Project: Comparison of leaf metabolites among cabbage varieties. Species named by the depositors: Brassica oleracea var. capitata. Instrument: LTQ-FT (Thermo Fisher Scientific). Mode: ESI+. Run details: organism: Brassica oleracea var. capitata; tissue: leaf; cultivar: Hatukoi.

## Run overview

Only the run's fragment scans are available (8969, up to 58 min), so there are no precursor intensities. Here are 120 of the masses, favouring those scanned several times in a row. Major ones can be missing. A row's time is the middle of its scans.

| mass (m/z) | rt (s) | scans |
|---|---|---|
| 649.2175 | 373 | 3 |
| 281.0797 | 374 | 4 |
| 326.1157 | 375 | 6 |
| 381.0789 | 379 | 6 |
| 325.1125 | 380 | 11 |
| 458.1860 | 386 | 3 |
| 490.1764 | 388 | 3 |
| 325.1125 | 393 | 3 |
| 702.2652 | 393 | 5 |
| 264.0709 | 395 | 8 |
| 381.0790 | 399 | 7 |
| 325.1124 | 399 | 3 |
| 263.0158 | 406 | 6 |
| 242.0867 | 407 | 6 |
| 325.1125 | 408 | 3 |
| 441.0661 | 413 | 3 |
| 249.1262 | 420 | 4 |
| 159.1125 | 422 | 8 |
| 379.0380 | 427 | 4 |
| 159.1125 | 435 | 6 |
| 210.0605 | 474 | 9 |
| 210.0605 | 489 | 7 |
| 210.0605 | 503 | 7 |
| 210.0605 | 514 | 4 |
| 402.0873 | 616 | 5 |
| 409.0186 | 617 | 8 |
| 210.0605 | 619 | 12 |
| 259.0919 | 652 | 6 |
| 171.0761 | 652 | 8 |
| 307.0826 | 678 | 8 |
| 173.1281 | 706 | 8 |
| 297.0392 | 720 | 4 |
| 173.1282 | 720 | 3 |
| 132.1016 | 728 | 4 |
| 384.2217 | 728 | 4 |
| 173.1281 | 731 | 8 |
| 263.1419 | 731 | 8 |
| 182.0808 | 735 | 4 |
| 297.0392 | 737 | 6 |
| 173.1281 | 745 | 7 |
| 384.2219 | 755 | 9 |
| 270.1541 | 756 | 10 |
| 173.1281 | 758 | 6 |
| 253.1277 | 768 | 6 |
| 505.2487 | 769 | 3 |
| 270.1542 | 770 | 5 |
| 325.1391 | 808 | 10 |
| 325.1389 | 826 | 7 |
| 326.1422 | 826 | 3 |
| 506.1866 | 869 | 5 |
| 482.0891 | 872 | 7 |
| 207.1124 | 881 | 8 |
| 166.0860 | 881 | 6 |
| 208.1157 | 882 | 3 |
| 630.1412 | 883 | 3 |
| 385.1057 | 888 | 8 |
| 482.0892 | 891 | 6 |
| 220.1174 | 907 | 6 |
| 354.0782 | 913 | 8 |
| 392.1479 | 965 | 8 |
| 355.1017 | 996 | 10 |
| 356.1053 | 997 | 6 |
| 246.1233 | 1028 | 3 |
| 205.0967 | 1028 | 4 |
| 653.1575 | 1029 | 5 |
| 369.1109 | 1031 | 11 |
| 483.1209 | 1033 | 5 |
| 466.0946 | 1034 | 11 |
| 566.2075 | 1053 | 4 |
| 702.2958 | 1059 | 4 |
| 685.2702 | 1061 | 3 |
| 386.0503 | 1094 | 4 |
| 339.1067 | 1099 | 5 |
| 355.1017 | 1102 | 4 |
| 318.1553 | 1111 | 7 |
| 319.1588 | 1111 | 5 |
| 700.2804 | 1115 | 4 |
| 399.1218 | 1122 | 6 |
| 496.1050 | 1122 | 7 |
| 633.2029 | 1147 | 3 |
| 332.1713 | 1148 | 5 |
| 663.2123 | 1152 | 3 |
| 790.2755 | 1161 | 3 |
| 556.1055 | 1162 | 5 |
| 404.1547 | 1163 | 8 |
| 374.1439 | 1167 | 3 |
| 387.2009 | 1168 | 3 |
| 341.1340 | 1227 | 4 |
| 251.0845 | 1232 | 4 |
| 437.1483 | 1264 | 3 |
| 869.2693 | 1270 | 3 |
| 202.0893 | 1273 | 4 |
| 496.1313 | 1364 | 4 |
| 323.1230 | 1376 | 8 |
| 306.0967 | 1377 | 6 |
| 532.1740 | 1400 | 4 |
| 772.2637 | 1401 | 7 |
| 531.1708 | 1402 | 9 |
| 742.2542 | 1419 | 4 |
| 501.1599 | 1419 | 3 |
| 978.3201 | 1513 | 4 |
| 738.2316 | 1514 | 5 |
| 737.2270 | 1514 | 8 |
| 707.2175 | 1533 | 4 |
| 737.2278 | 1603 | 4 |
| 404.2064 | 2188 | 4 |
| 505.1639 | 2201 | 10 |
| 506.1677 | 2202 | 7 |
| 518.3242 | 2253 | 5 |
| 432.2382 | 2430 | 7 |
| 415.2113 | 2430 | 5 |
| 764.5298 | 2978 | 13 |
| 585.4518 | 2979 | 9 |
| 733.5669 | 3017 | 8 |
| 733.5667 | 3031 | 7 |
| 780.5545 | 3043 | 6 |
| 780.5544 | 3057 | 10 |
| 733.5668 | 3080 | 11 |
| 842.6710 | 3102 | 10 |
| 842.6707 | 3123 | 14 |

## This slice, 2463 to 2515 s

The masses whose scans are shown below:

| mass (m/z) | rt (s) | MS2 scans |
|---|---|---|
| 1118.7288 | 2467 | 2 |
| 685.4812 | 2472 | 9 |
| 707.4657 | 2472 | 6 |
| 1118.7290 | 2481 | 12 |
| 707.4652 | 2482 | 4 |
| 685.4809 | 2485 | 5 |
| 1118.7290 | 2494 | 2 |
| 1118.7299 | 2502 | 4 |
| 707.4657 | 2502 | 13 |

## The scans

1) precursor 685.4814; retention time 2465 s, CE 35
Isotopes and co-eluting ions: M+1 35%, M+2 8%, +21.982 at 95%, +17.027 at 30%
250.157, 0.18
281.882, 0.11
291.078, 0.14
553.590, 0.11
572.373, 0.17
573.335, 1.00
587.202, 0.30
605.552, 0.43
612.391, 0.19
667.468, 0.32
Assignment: Best ion formula, uncertain: C38H70O8P+. A better scan would help confirm this. Much of the strong signal is not assigned to this ion.

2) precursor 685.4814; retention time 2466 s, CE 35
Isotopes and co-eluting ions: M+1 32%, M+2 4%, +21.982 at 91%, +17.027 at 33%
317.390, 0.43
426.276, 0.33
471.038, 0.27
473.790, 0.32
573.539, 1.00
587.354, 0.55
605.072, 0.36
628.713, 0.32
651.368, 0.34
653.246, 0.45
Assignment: Best ion formula, uncertain: C38H70O8P+. A better scan would help confirm this. Much of the strong signal is not assigned to this ion.

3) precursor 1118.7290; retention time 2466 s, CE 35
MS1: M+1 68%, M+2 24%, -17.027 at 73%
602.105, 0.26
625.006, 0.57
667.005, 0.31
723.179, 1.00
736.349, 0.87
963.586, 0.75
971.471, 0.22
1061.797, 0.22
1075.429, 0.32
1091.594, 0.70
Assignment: Best ion formula, uncertain: C60H96N9O11+. Another ion of the same compound would help confirm this. Much of the strong signal is not assigned to this ion.

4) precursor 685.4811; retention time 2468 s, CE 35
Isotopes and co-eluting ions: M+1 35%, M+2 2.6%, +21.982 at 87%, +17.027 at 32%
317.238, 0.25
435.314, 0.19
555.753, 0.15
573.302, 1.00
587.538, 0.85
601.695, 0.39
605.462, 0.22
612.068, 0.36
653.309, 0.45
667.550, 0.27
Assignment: Best ion formula, uncertain: C38H70O8P+. A better scan would help confirm this. Much of the strong signal is not assigned to this ion.

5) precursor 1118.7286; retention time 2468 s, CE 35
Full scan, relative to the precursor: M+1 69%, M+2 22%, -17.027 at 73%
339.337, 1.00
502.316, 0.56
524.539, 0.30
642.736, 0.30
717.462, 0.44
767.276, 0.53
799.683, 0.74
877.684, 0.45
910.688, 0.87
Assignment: Best ion formula, uncertain: C60H96N9O11+. Another ion of the same compound would help confirm this. Estimated probability 0.79.
Peaks: 339.337: C21H43N2O+

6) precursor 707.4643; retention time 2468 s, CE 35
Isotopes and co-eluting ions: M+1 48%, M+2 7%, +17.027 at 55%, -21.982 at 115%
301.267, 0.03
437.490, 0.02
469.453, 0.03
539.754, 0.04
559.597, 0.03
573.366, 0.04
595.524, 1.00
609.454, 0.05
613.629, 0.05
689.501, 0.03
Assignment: Best ion formula, uncertain: C38H69NaO8P+. Another ion of the same compound would help confirm this. Much of the strong signal is not assigned to this ion.

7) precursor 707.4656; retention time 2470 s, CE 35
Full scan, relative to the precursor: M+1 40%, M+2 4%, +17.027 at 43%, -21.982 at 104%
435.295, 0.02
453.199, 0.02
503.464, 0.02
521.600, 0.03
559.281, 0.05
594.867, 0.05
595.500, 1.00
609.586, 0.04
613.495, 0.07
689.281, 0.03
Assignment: Best ion formula, uncertain: C38H69NaO8P+. Another ion of the same compound would help confirm this. Much of the strong signal is not assigned to this ion.

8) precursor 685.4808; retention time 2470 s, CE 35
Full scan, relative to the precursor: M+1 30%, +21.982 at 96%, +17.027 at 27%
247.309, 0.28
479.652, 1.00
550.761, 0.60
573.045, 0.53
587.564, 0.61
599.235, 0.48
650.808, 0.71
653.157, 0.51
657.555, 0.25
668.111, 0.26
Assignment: Best ion formula, uncertain: C38H70O8P+. A better scan would help confirm this. Much of the strong signal is not assigned to this ion.

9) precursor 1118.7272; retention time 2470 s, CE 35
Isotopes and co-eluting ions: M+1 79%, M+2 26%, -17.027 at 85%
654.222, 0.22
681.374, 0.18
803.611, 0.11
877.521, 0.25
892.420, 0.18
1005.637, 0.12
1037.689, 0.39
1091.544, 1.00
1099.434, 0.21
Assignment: Best ion formula, uncertain: C60H96N9O11+. Another ion of the same compound would help confirm this. Much of the strong signal is not assigned to this ion.

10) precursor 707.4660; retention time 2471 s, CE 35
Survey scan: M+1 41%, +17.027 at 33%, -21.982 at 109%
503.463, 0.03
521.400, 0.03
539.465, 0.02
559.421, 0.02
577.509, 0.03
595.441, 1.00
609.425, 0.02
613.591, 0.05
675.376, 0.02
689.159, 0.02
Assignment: A weak lead: PA 35:3, C38H69O8P, [M+Na]+. Another ion of the same compound would help confirm this. Estimated probability 0.65.

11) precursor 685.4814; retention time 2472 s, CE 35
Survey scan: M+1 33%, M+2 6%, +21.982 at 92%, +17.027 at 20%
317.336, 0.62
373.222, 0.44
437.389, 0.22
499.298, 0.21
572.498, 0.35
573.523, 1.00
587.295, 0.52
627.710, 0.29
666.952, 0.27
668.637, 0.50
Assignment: Best ion formula, uncertain: C38H70O8P+. A better scan would help confirm this. Much of the strong signal is not assigned to this ion.

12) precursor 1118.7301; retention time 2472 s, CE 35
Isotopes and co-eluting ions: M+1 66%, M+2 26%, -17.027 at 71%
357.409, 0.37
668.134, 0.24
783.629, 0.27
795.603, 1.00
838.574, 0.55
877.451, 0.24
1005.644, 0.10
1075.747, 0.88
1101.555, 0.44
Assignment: Best ion formula, uncertain: C60H96N9O11+. Another ion of the same compound would help confirm this. Estimated probability 0.67.
Peaks: 877.451: C44H61N8O11+

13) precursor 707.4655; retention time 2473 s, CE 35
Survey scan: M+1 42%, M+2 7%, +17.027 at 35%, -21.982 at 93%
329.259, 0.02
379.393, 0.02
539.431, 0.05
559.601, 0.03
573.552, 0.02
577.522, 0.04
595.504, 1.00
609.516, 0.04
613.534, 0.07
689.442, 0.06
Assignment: Best ion formula, uncertain: C38H69NaO8P+. Another ion of the same compound would help confirm this. Much of the strong signal is not assigned to this ion.

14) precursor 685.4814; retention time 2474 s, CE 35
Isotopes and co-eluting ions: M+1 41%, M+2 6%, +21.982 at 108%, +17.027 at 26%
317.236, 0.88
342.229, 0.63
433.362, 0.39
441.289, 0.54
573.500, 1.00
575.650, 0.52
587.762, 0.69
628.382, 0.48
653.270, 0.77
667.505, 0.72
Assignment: Best ion formula, uncertain: C38H70O8P+. A better scan would help confirm this. Much of the strong signal is not assigned to this ion.

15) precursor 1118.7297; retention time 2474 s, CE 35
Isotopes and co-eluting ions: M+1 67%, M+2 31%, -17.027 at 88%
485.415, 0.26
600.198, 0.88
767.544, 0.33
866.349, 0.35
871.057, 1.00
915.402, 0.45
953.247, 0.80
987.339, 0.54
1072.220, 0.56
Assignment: Best ion formula, uncertain: C60H96N9O11+. Another ion of the same compound would help confirm this. Much of the strong signal is not assigned to this ion.

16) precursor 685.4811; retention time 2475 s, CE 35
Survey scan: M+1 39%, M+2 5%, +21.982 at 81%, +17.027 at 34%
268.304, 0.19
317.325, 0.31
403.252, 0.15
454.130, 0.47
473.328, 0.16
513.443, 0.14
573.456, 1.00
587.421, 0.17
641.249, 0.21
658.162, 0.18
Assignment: Best ion formula, uncertain: C38H70O8P+. A better scan would help confirm this. Much of the strong signal is not assigned to this ion.

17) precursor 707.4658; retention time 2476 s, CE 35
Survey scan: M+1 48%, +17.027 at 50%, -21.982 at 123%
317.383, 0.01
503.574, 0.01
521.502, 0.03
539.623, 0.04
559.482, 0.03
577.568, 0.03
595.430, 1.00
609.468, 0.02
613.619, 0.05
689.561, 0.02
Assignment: A weak lead: PA 35:3, C38H69O8P, [M+Na]+. Another ion of the same compound would help confirm this. Estimated probability 0.55.

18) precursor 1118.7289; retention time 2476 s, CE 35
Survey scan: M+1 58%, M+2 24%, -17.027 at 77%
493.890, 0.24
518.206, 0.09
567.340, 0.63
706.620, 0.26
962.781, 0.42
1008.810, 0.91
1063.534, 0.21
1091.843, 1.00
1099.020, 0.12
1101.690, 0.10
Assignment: Best ion formula, uncertain: C60H96N9O11+. Another ion of the same compound would help confirm this. Much of the strong signal is not assigned to this ion.

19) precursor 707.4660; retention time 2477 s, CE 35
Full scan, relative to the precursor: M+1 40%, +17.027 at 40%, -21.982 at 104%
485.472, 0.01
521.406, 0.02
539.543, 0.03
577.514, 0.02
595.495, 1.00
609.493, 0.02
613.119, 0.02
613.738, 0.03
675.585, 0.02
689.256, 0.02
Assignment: Best ion formula, uncertain: C38H69NaO8P+. Another ion of the same compound would help confirm this.

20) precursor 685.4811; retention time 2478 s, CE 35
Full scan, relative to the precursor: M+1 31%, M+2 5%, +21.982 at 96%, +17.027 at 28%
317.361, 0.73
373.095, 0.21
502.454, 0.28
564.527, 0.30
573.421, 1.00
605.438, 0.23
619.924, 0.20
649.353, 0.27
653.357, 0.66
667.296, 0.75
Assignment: Best ion formula, uncertain: C38H70O8P+. A better scan would help confirm this. Much of the strong signal is not assigned to this ion.

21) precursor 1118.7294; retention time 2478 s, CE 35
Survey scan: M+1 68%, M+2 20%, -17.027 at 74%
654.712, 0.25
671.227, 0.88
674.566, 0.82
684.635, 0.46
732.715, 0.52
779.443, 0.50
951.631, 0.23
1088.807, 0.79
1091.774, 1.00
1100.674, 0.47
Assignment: Best ion formula, uncertain: C60H96N9O11+. Another ion of the same compound would help confirm this.

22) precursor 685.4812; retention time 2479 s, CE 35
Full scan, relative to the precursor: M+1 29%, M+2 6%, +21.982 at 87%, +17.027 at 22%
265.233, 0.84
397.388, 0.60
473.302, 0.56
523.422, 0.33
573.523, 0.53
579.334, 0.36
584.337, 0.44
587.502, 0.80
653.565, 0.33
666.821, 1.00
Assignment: Best ion formula, uncertain: C38H70O8P+. Much of the strong signal is not assigned to this ion.

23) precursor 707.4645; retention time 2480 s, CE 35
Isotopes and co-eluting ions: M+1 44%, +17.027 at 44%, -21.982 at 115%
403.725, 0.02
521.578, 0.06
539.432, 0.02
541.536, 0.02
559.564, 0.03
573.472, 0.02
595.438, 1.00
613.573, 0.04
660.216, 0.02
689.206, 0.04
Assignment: A weak lead: PA 35:3, C38H69O8P, [M+Na]+. Another ion of the same compound would help confirm this. Estimated probability 0.55.

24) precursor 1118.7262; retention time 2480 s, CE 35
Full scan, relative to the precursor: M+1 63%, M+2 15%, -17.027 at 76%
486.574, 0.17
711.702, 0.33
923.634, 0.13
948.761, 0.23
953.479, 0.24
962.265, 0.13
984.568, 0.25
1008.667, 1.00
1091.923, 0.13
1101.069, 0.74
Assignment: Best ion formula, uncertain: C60H96N9O11+. Another ion of the same compound would help confirm this. Much of the strong signal is not assigned to this ion.

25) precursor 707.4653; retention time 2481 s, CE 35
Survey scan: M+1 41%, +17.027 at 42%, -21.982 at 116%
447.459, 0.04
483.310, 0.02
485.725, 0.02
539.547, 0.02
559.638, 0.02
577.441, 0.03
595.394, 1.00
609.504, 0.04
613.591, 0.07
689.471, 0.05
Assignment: Best ion formula, uncertain: C38H69NaO8P+. Another ion of the same compound would help confirm this.

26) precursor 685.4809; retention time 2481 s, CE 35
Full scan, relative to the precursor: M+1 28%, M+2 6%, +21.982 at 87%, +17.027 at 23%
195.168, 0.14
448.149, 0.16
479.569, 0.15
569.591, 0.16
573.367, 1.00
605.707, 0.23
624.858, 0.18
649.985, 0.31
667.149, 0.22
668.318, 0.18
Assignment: Best ion formula, uncertain: C38H70O8P+. A better scan would help confirm this. Much of the strong signal is not assigned to this ion.

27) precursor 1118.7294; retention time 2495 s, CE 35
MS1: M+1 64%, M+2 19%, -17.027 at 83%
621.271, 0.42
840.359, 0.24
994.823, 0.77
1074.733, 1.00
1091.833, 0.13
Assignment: Best ion formula, uncertain: C60H96N9O11+. Another ion of the same compound would help confirm this. Estimated probability 0.71.
Peaks: 1074.733: C59H96N9O9+ (loss of CO2)

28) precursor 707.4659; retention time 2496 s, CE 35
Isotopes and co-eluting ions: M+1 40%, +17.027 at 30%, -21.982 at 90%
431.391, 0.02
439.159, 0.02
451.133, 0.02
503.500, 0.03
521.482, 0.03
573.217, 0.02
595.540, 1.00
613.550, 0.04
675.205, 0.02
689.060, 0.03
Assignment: Best ion formula, uncertain: C38H69NaO8P+. Another ion of the same compound would help confirm this. Much of the strong signal is not assigned to this ion.

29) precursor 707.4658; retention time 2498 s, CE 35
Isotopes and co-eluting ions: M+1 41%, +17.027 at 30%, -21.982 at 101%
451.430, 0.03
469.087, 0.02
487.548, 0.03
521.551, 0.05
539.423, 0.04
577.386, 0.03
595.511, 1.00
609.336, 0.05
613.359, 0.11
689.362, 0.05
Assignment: Best ion formula, uncertain: C38H69NaO8P+. Another ion of the same compound would help confirm this. Much of the strong signal is not assigned to this ion.

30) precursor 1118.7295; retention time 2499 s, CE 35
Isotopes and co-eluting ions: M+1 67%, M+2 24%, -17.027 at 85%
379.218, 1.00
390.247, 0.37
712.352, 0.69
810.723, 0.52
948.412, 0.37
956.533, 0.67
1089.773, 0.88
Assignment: Best ion formula, uncertain: C60H96N9O11+. Another ion of the same compound would help confirm this. Estimated probability 0.72.

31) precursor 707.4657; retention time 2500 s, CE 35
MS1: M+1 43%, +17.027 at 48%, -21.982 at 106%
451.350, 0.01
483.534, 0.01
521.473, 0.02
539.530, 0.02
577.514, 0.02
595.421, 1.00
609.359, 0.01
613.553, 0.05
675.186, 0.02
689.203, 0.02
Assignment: Best ion formula, uncertain: C38H69NaO8P+. Another ion of the same compound would help confirm this.

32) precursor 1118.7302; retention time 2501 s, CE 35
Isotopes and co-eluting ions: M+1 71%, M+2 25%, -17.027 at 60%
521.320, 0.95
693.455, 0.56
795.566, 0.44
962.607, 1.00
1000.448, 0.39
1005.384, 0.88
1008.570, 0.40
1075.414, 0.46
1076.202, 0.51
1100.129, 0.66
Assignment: Best ion formula, uncertain: C60H96N9O11+. Another ion of the same compound would help confirm this. Much of the strong signal is not assigned to this ion.

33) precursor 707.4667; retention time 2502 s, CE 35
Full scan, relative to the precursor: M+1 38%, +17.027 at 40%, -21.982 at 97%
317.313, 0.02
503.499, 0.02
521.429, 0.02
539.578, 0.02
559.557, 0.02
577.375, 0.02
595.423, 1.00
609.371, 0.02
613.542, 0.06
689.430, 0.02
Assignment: A weak lead: PA 35:3, C38H69O8P, [M+Na]+. Another ion of the same compound would help confirm this. Estimated probability 0.65.

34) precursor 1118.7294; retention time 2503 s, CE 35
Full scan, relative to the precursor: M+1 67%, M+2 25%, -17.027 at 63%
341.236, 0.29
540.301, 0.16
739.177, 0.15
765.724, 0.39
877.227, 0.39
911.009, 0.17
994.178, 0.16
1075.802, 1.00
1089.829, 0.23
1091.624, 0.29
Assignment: Best ion formula, uncertain: C60H96N9O11+. Another ion of the same compound would help confirm this. Much of the strong signal is not assigned to this ion.

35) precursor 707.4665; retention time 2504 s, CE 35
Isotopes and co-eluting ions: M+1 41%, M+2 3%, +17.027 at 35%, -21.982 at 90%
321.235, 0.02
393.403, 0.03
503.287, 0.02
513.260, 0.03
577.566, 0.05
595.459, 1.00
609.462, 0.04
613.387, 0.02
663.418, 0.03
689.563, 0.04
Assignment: A weak lead: PA 35:3, C38H69O8P, [M+Na]+. Another ion of the same compound would help confirm this. Estimated probability 0.65.

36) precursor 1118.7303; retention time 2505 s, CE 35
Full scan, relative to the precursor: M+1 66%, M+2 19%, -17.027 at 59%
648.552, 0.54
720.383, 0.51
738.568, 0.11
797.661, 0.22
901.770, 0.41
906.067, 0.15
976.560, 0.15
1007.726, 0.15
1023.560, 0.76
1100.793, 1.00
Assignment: Best ion formula, uncertain: C60H96N9O11+. Another ion of the same compound would help confirm this.

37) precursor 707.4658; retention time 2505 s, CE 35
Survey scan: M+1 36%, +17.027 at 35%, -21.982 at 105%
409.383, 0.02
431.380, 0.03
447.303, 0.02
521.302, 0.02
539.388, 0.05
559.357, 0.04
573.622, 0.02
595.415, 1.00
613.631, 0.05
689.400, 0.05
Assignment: A weak lead: PA 35:3, C38H69O8P, [M+Na]+. Another ion of the same compound would help confirm this. Estimated probability 0.67.

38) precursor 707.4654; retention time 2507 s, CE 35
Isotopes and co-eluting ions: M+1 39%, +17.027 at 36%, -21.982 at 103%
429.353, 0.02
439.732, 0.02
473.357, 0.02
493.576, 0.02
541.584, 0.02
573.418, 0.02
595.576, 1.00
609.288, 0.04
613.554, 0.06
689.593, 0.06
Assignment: Best ion formula, uncertain: C38H69NaO8P+. Another ion of the same compound would help confirm this. Much of the strong signal is not assigned to this ion.

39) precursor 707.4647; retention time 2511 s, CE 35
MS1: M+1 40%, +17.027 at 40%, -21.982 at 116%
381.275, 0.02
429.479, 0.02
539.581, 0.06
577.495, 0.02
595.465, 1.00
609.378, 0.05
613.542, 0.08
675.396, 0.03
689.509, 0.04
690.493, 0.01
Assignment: A weak lead: PA 35:3, C38H69O8P, [M+Na]+. Another ion of the same compound would help confirm this. Estimated probability 0.61.

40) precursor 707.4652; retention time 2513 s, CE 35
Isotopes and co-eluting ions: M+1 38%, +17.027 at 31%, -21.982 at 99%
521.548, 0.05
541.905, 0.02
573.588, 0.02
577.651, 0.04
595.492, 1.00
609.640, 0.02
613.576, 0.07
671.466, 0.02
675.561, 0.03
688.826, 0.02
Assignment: Best ion formula, uncertain: C38H69NaO8P+. Another ion of the same compound would help confirm this.

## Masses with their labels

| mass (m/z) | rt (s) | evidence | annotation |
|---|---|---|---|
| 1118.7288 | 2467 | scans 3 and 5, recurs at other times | tentatively C60H96N9O11+ (the spectrum may be mixed) (perhaps background, or a peak's tail) |
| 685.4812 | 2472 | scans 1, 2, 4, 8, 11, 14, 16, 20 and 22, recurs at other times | tentatively C38H70O8P+ (the spectrum may be mixed) (perhaps background, or a peak's tail) |
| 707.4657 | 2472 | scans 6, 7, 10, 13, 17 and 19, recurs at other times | tentatively PA 35:3, C38H69O8P [M+Na]+ (perhaps background, or a peak's tail) |
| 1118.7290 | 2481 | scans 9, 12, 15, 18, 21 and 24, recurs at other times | tentatively C60H96N9O11+ (the spectrum may be mixed) (perhaps background, or a peak's tail) |
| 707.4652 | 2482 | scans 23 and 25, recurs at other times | tentatively PA 35:3, C38H69O8P [M+Na]+ (perhaps background, or a peak's tail) |
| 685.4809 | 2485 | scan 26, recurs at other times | tentatively C38H70O8P+ (the spectrum may be mixed) (perhaps background, or a peak's tail) |
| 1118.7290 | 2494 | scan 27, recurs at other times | tentatively C60H96N9O11+ (perhaps background, or a peak's tail) |
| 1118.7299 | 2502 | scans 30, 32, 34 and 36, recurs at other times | tentatively C60H96N9O11+ (perhaps background, or a peak's tail) |
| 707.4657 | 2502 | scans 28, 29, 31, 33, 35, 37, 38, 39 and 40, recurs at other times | tentatively PA 35:3, C38H69O8P [M+Na]+ (perhaps background, or a peak's tail) |